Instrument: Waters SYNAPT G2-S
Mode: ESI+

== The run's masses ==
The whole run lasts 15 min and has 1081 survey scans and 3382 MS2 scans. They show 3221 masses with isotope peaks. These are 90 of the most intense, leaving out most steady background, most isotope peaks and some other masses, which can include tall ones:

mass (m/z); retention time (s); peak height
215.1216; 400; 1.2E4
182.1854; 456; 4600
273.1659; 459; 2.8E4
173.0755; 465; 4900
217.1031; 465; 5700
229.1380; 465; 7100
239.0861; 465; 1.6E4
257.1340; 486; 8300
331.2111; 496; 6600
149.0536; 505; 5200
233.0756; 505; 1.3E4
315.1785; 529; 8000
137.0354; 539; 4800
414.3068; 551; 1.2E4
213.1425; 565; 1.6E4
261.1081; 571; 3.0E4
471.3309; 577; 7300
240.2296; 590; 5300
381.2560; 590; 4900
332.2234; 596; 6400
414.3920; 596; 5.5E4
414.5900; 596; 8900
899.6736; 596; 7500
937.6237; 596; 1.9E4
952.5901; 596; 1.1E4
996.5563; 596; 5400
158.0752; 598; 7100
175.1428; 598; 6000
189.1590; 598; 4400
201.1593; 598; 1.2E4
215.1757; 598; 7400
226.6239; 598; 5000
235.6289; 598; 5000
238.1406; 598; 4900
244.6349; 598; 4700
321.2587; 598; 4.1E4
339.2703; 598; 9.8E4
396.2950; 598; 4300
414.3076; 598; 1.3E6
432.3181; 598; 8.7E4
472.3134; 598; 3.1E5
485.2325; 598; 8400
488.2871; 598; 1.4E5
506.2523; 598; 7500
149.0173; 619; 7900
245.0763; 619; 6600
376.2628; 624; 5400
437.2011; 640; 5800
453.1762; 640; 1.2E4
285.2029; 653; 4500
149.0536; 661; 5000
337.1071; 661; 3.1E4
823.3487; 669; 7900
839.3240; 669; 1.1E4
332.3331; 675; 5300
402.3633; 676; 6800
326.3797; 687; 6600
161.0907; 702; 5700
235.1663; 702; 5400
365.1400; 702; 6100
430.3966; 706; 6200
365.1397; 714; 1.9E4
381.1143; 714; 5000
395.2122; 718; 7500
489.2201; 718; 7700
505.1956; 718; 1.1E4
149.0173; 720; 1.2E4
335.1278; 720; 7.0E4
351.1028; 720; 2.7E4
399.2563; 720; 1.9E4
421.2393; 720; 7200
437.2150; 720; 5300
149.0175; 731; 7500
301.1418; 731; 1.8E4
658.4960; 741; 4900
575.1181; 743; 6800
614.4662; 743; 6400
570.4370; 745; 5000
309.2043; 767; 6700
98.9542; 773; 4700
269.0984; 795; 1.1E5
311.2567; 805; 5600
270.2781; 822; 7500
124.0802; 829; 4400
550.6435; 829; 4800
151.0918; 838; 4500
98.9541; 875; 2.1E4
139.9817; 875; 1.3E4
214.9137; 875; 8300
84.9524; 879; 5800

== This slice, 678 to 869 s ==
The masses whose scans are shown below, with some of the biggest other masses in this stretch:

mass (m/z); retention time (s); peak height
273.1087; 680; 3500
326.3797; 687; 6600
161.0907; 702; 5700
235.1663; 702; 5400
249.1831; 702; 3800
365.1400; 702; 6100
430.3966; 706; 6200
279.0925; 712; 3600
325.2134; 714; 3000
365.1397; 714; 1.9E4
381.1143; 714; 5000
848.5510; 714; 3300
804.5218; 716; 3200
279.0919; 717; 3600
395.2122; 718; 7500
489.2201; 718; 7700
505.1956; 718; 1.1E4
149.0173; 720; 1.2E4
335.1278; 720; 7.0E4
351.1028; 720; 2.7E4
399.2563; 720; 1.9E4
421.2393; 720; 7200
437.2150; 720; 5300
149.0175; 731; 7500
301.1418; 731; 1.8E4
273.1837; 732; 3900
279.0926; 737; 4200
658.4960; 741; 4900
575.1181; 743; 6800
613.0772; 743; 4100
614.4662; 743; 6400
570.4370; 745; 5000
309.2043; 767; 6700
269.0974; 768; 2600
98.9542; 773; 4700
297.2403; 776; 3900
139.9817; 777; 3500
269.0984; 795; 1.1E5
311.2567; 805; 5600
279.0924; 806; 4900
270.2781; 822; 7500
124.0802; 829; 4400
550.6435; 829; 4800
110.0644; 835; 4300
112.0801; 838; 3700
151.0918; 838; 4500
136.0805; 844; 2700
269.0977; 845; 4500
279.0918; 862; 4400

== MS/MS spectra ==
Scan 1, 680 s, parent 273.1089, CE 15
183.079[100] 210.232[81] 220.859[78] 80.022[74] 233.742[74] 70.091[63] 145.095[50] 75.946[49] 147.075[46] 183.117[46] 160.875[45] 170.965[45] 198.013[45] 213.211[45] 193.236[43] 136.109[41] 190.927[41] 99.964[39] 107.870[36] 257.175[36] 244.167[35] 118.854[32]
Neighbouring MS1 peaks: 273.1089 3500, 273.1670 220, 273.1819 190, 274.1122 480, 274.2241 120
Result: Not annotated.

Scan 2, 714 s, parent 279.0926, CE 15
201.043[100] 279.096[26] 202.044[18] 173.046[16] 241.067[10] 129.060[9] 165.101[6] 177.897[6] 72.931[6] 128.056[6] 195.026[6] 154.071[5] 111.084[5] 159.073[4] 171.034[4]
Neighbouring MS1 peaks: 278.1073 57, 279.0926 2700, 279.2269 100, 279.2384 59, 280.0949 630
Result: Ion formula C18H16OP+; adduct and structure open. This scan alone may not settle the call. Some main peaks are unassigned, so the spectrum may be mixed.

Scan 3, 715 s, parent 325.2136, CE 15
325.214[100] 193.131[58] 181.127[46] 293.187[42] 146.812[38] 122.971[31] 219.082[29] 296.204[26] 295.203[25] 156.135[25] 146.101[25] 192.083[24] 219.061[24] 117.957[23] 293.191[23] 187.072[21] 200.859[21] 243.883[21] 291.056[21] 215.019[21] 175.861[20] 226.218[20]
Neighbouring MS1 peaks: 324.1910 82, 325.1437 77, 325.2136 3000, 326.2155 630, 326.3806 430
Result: Mass differences fit CH2O to 295.203, CH4O to 293.187.

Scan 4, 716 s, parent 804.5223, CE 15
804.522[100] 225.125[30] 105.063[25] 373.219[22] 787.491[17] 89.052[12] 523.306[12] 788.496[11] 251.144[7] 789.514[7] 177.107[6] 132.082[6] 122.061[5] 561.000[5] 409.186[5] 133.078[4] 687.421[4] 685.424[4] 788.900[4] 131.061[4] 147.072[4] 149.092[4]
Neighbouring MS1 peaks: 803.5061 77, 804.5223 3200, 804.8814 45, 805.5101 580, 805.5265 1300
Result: Mass differences fit NH3 to 787.491.

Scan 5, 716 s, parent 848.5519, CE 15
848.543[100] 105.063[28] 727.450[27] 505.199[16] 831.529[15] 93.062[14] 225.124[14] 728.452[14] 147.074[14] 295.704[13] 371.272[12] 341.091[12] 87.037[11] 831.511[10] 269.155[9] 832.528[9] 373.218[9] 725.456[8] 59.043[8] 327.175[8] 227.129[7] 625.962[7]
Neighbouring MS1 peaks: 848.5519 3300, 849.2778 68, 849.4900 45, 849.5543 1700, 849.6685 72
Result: Mass differences fit NH3 to 831.529.

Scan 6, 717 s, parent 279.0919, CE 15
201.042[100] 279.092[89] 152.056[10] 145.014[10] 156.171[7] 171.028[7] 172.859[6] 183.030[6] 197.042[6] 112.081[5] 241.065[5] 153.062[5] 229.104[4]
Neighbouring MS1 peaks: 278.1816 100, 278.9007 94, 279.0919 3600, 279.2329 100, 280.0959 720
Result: Ion formula C18H16OP+; adduct and structure open. Some main peaks are unassigned, so the spectrum may be mixed.

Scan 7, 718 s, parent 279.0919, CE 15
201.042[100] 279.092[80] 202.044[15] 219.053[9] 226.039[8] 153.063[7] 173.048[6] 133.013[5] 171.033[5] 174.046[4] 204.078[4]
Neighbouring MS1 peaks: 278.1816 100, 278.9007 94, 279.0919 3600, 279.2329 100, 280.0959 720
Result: Tentatively Triphenylphosphine oxide, O=P(c1ccccc1)(c1ccccc1)c1ccccc1 (C18H15OP, [M+H]+). Some main peaks are unassigned, so the spectrum may be mixed.

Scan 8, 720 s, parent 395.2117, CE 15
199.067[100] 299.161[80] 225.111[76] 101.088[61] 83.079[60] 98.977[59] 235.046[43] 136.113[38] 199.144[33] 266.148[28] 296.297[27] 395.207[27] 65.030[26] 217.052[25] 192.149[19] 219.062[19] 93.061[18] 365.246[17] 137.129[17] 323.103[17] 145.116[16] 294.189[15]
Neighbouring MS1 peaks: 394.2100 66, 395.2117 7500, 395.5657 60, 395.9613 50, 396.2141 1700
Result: Unassigned.

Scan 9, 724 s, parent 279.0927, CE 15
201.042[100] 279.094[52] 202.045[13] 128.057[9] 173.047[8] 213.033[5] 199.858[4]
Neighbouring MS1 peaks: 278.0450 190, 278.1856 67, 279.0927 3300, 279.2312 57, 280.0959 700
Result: [M+H]+ of C18H15OP, probably Triphenylphosphine oxide, O=P(c1ccccc1)(c1ccccc1)c1ccccc1. Some main peaks are unassigned, so the spectrum may be mixed.

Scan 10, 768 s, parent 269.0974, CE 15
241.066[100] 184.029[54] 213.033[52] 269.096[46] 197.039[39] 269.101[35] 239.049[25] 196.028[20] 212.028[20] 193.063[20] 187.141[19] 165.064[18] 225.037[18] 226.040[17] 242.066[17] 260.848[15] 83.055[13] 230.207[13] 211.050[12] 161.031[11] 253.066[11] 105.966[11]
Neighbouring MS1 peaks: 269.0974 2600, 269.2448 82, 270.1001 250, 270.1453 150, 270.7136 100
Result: Mass differences fit C2H4 to 241.066, C4H8 to 213.033. Tentatively 2,4-Diethyl-thioxanthen-9-one, CCc1cc(CC)c2sc3ccccc3c(=O)c2c1 (C17H16OS, [M+H]+).

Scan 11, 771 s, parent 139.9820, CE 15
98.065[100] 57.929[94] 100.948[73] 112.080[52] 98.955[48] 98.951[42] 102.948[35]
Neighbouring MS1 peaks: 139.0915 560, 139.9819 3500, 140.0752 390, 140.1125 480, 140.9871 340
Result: Likely inorganic or metal-containing ion.

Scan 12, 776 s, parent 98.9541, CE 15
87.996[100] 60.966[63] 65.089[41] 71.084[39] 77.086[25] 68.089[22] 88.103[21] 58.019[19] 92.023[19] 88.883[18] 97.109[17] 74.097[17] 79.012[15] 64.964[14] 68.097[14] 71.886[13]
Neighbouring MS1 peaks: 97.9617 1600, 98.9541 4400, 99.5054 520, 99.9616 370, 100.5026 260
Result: No confident match or formula.

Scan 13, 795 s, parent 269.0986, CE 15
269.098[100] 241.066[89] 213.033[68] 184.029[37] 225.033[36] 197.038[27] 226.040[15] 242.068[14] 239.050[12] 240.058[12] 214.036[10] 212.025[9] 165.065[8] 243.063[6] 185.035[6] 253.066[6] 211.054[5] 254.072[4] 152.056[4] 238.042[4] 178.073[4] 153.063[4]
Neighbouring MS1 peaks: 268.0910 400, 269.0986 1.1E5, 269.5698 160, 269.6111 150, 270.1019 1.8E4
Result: Mass differences fit C2H4 to 241.066. Tentative composition C17H17OS+. This scan alone may not settle the call.

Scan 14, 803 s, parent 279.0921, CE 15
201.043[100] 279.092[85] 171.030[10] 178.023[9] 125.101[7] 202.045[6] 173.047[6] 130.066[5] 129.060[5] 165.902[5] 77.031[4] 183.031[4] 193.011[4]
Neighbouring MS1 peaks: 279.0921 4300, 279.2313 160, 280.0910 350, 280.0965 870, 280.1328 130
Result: Mass differences fit C6H6 to 201.043. Ion formula C18H16OP+; adduct and structure open. Some main peaks are unassigned, so the spectrum may be mixed.

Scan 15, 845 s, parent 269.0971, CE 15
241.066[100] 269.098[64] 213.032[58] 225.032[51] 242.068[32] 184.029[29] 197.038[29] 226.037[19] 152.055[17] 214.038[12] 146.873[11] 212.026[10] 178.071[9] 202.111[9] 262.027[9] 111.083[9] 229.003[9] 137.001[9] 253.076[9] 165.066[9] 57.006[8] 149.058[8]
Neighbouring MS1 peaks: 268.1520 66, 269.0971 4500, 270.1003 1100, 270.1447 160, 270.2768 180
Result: Mass differences fit C2H4 to 241.066. Ion formula C17H17OS+; adduct and structure open. This scan alone may not settle the call. Some main peaks are unassigned, so the spectrum may be mixed.

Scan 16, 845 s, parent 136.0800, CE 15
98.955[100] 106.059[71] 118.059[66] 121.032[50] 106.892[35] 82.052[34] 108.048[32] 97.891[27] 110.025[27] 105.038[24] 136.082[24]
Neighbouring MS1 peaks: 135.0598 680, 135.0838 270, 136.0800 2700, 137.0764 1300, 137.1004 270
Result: Mass differences fit C2H4 to 108.048, CH5N to 105.038.

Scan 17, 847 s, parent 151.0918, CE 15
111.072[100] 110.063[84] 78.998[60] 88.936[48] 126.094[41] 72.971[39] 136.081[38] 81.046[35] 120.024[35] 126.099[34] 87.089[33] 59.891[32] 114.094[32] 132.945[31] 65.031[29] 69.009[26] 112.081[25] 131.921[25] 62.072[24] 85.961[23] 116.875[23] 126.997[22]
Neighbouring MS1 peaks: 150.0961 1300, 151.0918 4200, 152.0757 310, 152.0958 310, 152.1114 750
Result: Unassigned.

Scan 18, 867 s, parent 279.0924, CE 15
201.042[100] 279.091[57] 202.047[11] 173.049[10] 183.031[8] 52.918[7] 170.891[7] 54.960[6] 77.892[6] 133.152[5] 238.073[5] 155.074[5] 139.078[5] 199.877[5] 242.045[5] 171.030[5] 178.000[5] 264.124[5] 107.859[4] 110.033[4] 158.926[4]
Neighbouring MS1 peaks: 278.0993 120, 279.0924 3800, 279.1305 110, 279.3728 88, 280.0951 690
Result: Ion formula C18H16OP+; adduct and structure open. Some main peaks are unassigned, so the spectrum may be mixed.

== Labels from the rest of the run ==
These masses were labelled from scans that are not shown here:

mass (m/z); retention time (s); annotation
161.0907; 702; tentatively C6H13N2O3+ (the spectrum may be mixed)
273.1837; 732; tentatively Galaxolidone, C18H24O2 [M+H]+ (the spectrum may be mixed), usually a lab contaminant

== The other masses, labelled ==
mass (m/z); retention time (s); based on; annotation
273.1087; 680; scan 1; not assigned
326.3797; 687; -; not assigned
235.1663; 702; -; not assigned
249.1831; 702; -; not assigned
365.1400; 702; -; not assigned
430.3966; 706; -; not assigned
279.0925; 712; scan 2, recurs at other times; probably C18H16OP+ (the spectrum may be mixed) (perhaps background, or a peak's tail)
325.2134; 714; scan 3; not assigned
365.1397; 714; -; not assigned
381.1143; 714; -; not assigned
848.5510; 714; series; probably a PEG-type polymer or detergent, in a series 44.026 Da apart in neutral mass
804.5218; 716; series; probably a PEG-type polymer or detergent, in a series 44.026 Da apart in neutral mass
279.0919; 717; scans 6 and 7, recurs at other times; tentatively Triphenylphosphine oxide, C18H15OP [M+H]+ (the spectrum may be mixed), usually a lab contaminant (perhaps background, or a peak's tail)
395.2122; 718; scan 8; not assigned
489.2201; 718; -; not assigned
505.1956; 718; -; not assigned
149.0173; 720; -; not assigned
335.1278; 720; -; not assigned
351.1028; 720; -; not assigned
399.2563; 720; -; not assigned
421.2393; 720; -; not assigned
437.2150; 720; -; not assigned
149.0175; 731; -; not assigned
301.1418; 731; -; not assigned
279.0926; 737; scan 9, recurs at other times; likely Triphenylphosphine oxide, C18H15OP [M+H]+ (the spectrum may be mixed), usually a lab contaminant (perhaps background, or a peak's tail)
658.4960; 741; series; probably a PEG-type polymer or detergent, in a series 44.026 Da apart in neutral mass
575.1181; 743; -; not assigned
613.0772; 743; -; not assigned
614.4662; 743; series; probably a PEG-type polymer or detergent, in a series 44.026 Da apart in neutral mass
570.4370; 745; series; probably a PEG-type polymer or detergent, in a series 44.026 Da apart in neutral mass
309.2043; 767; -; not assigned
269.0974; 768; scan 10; tentatively 2,4-Diethyl-thioxanthen-9-one, C17H16OS [M+H]+, usually a lab contaminant
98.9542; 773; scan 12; not assigned
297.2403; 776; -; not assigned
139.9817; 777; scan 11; probably an inorganic or metal-containing ion
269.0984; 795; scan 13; tentatively C17H17OS+
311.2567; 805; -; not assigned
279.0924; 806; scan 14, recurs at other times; probably C18H16OP+ (the spectrum may be mixed) (perhaps background, or a peak's tail)
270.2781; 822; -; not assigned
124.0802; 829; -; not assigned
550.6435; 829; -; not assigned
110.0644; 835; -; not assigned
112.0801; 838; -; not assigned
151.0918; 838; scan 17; not assigned
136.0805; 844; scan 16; not assigned
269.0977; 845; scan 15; probably C17H17OS+ (the spectrum may be mixed)
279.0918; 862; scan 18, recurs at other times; probably C18H16OP+ (the spectrum may be mixed) (perhaps background, or a peak's tail)